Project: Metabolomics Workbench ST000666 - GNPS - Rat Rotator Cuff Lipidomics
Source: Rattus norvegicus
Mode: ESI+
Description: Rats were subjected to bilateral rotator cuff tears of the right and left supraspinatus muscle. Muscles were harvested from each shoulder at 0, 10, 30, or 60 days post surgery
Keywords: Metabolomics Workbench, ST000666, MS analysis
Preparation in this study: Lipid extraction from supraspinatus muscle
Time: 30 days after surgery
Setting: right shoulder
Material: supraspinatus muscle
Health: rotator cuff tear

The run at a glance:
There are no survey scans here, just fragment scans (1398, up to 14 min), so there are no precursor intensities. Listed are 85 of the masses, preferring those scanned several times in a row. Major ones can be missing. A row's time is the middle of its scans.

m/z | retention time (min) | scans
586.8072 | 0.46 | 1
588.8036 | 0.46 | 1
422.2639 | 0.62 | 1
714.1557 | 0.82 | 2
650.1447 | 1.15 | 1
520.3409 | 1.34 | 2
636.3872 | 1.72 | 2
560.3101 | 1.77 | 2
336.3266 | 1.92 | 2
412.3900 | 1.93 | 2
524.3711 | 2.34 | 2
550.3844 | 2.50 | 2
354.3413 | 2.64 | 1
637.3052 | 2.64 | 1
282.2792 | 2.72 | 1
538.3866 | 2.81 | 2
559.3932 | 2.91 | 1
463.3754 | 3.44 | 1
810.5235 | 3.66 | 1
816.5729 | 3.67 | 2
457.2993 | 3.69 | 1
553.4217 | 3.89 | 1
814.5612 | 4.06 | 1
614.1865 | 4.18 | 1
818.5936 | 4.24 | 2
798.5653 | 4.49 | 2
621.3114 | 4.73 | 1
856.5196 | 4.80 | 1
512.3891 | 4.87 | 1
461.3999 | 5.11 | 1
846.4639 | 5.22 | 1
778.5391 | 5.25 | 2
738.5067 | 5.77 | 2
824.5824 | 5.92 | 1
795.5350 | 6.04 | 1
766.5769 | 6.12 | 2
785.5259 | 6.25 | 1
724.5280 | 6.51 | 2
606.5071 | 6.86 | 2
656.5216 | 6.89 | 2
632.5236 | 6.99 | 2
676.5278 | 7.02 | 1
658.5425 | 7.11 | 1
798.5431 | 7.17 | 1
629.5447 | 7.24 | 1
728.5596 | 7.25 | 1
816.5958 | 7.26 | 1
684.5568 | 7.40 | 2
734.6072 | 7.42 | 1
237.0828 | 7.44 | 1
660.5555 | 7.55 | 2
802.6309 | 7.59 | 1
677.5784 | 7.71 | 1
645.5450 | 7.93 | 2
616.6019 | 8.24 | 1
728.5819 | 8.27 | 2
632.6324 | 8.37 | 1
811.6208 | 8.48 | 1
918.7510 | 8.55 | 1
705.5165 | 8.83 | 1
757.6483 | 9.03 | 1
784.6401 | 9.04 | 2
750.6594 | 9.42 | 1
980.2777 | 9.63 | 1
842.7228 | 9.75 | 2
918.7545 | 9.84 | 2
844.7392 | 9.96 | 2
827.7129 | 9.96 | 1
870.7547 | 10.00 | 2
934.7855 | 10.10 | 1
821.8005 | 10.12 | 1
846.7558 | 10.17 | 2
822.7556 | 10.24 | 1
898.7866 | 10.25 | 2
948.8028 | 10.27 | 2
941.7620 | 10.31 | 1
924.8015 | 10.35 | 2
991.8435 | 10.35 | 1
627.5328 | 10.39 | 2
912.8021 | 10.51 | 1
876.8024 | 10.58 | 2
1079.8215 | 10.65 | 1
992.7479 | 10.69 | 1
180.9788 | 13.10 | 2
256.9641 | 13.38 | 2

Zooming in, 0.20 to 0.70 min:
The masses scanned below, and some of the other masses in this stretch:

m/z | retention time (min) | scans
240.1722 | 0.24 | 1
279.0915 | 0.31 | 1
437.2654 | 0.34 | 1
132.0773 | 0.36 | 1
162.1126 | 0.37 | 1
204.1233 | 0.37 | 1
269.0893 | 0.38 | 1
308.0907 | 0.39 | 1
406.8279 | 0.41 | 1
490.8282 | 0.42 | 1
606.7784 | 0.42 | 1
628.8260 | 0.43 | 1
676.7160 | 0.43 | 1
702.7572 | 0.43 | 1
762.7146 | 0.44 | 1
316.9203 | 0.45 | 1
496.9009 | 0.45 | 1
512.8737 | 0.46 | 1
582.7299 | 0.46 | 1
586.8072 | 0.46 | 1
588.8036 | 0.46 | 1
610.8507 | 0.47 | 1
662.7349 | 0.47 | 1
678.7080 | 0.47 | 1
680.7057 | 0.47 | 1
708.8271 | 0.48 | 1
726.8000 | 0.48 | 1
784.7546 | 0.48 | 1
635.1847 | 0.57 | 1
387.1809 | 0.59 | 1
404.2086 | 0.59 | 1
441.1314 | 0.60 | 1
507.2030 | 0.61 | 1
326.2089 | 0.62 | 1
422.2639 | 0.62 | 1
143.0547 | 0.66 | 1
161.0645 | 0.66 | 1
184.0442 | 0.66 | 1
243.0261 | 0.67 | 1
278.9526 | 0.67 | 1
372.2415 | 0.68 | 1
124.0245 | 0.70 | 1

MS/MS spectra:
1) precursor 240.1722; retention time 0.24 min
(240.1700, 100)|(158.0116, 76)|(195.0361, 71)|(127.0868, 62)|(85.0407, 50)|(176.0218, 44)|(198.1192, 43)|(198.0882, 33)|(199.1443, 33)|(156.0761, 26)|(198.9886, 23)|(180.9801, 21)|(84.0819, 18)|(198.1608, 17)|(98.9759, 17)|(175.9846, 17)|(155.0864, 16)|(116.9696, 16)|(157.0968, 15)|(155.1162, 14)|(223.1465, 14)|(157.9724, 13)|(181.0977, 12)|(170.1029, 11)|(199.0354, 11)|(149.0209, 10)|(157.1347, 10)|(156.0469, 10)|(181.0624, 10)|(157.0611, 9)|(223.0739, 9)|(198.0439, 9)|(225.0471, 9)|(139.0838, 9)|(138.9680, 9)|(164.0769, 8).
Precursor loses NH3 to 223.1465, C2H2O to 198.1608, C3H9N to 181.0977. By mass alone: 127.0868 C6H11N2O+.

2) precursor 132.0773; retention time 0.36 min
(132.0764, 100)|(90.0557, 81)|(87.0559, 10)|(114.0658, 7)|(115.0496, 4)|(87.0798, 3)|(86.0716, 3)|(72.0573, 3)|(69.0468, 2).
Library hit: Creatine; C4H9N3O2; [M+H]+; CN(CC(=O)O)C(=N)N.
Peak assignments:
  132.0764 C4H10N3O2+ precursor
  114.0658 C4H8N3O+
  90.0557 C3H8NO2+
  87.0559 C3H7N2O+

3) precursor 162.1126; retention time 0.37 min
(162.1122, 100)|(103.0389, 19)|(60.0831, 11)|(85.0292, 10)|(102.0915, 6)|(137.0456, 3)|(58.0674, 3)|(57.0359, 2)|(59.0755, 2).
Ion formula C7H16NO3+; adduct and structure open.
Peak assignments:
  162.1122 C7H16NO3+ precursor
  103.0389 C4H7O3+
  102.0915 C5H12NO+
  85.0292 C4H5O2+

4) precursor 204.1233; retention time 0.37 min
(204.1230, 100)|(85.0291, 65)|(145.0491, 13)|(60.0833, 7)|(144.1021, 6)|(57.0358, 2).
Level 2: Acetylcarnitine | C9H17NO4 | [M+H]+ | CC(=O)OC(CC(=O)[O-])C[N+](C)(C)C.
Peak assignments:
  204.1230 C9H18NO4+ precursor
  145.0491 C6H9O4+
  144.1021 C7H14NO2+
  85.0291 C4H5O2+ acylcarnitine marker

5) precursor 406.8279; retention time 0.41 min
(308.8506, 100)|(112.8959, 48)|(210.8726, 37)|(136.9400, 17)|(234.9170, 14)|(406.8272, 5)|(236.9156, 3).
Reads as inorganic or metal-containing ion.

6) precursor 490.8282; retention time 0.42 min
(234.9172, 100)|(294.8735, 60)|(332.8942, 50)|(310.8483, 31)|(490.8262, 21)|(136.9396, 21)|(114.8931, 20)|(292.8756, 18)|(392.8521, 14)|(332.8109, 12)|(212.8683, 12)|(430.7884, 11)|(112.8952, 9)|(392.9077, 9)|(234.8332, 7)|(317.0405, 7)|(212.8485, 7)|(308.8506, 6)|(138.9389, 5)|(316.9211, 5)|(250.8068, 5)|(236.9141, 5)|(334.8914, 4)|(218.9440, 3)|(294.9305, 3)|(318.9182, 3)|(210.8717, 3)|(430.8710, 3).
Reads as inorganic or metal-containing ion.

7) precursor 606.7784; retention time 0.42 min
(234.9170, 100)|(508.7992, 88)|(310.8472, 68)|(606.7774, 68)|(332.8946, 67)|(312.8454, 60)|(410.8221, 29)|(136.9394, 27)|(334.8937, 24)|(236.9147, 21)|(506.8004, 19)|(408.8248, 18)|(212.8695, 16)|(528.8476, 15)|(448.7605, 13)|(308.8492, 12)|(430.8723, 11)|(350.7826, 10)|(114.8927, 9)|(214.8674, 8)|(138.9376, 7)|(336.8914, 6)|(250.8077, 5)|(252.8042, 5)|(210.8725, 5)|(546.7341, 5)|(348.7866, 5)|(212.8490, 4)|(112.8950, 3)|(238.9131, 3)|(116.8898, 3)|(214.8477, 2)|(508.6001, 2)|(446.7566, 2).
Reads as inorganic or metal-containing ion.

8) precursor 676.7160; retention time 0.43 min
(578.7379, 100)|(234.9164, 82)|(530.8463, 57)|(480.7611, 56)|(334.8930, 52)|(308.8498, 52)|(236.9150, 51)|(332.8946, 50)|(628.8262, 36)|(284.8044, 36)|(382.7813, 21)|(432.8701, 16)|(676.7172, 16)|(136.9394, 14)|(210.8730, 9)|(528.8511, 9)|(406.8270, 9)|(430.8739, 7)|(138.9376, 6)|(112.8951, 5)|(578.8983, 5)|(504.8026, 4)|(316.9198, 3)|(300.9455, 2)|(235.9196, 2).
Reads as inorganic or metal-containing ion.

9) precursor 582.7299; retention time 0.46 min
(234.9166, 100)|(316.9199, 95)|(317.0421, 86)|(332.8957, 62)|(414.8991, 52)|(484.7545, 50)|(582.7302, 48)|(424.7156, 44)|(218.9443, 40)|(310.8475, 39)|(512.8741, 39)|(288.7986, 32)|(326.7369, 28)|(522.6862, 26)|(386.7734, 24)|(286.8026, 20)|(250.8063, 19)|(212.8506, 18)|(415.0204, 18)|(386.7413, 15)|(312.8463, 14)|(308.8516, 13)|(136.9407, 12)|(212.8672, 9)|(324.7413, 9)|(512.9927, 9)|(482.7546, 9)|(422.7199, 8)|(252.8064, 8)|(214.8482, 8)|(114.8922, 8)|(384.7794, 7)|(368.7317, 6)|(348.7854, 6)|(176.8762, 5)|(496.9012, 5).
Reads as inorganic or metal-containing ion.

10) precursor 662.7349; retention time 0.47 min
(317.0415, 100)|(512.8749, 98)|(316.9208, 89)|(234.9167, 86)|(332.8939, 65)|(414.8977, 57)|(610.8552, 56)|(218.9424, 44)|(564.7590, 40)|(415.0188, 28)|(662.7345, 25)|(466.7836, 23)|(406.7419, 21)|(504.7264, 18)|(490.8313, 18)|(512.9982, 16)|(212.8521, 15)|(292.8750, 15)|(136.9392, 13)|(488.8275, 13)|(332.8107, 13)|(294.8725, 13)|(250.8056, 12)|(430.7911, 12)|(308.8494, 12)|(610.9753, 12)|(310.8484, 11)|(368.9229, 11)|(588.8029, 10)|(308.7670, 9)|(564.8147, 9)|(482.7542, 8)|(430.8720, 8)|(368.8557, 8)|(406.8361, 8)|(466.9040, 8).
Reads as inorganic or metal-containing ion.

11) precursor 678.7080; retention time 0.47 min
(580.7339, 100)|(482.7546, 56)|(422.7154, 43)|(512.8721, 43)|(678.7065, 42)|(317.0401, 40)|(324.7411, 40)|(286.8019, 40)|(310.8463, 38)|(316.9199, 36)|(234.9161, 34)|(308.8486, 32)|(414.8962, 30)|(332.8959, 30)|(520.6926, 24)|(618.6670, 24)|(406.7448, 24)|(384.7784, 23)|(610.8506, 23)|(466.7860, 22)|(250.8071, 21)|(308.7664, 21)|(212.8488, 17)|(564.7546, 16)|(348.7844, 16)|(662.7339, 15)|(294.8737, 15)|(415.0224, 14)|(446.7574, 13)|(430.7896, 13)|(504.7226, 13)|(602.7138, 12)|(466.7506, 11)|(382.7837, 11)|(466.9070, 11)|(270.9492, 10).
Reads as inorganic or metal-containing ion.

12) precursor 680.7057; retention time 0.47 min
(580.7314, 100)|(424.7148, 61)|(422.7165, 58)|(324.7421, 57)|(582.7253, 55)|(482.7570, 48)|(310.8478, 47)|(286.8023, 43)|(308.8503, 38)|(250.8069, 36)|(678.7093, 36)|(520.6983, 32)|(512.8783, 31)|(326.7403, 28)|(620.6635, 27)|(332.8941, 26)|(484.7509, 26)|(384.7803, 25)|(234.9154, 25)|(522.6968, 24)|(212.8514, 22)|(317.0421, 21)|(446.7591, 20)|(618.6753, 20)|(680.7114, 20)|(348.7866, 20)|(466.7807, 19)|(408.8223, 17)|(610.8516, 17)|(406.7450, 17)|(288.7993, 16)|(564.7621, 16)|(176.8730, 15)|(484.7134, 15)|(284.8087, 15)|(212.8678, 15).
Reads as inorganic or metal-containing ion.

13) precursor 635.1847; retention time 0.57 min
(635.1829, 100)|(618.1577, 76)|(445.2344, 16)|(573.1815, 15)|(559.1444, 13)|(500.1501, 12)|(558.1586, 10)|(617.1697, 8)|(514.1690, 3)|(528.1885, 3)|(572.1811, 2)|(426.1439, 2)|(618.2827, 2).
Precursor loses NH3 to 618.1577. Tentative formulas, best first: C25H33F2N4O11S+ 0.14.

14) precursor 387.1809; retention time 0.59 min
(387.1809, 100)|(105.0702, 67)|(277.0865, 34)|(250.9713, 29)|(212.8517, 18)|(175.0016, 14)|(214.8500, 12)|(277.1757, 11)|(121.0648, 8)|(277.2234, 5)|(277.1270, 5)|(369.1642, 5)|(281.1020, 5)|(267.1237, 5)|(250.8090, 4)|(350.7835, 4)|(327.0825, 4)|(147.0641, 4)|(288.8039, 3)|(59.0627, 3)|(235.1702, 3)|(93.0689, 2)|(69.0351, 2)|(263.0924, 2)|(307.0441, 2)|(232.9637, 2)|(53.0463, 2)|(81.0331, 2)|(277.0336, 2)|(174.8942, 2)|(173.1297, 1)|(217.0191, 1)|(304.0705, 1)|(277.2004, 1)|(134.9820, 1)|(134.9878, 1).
[M+H]+ of C22H26O6, probably Cc1ccc(C2OC3COC(c4ccc(C)cc4)OC3C(C(O)CO)O2)cc1.

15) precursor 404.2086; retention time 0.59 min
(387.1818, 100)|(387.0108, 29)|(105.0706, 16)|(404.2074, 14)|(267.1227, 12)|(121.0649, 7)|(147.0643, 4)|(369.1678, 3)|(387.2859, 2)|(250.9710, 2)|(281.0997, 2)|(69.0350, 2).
Appears at about the same time as scan 14, and together they fit one molecule, C22H26O6, as [M+H]+ there and [M+NH4]+ here. That would make the ion C22H30NO6+.
Ranked candidates for C22H26O6 [M+NH4]+:
  Cc1ccc(C2OC3COC(c4ccc(C)cc4)OC3C(C(O)CO)O2)cc1 0.47
  Cc1cccc(C2OC3COC(c4cccc(C)c4)OC3C(C(O)CO)O2)c1 0.06
  Cc1ccccc1C1OC2COC(c3ccccc3C)OC2C(C(O)CO)O1 0.05
  Cc1ccc(C2OCC(C3OC(c4ccc(C)cc4)OC3C(O)CO)O2)cc1 0.04
  something else 0.38
Peak assignments:
  404.2074 C22H30NO6+ precursor
  387.1818 C22H27O6+
  267.1227 C14H19O5+
  121.0649 C8H9O+
  105.0706 C8H9+

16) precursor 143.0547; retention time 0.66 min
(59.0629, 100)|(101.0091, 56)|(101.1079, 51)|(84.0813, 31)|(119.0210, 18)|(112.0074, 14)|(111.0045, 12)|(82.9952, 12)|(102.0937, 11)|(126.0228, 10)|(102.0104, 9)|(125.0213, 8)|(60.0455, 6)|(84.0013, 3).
Not annotated.

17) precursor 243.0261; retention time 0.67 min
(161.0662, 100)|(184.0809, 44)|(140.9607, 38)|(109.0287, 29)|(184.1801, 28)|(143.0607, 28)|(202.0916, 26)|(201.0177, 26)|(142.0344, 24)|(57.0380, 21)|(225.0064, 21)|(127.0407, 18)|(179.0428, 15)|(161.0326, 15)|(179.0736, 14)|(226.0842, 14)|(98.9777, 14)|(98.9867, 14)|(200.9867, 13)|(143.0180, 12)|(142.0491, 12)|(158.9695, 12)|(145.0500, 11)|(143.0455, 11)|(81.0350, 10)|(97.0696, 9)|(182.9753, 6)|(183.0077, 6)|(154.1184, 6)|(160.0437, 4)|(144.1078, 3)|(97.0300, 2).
Tentative composition C6H12O8P+. Much of the strong signal is not assigned to this ion.

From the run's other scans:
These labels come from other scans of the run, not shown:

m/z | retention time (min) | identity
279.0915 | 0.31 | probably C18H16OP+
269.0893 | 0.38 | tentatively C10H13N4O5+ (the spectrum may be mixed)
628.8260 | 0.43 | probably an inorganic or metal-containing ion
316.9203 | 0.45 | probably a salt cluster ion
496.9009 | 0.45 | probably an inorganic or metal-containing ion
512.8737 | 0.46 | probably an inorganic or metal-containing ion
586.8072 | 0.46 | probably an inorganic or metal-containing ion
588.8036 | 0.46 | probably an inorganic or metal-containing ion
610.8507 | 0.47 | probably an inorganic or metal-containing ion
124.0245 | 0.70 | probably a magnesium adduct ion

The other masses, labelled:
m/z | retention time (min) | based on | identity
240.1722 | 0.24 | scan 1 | unassigned
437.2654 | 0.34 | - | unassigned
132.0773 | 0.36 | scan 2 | putatively Creatine, C4H9N3O2 [M+H]+
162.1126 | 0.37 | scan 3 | C7H16NO3+
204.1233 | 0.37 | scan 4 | putatively Acetylcarnitine, C9H17NO4 [M+H]+
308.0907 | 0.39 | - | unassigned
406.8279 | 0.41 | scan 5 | probably an inorganic or metal-containing ion
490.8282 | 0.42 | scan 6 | probably an inorganic or metal-containing ion
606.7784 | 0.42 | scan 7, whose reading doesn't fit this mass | unassigned
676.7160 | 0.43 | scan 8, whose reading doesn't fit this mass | unassigned
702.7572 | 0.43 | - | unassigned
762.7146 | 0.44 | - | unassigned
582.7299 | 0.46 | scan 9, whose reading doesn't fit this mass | unassigned
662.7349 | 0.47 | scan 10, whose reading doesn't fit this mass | unassigned
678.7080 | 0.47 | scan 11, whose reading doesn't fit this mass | unassigned
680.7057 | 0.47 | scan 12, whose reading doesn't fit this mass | unassigned
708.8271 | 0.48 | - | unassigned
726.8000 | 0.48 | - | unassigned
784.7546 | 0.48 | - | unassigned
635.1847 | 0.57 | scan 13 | unassigned
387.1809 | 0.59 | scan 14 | likely Cc1ccc(C2OC3COC(c4ccc(C)cc4)OC3C(C(O)CO)O2)cc1, C22H26O6 [M+H]+
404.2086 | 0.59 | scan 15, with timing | probably [M+NH4]+ of the molecule that gives 387.1809 (C22H26O6)
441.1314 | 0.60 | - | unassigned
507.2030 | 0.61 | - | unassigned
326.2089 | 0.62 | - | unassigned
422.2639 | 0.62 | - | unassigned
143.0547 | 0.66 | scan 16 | unassigned
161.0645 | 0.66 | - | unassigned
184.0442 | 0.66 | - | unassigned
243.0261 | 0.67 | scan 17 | tentatively C6H12O8P+ (the spectrum may be mixed)
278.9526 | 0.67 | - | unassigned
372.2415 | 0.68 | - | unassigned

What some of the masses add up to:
- At 0.59 min, 2 masses probably come from one molecule, likely Cc1ccc(C2OC3COC(c4ccc(C)cc4)OC3C(C(O)CO)O2)cc1 (C22H26O6): 387.1809 [M+H]+ and 404.2086 [M+NH4]+.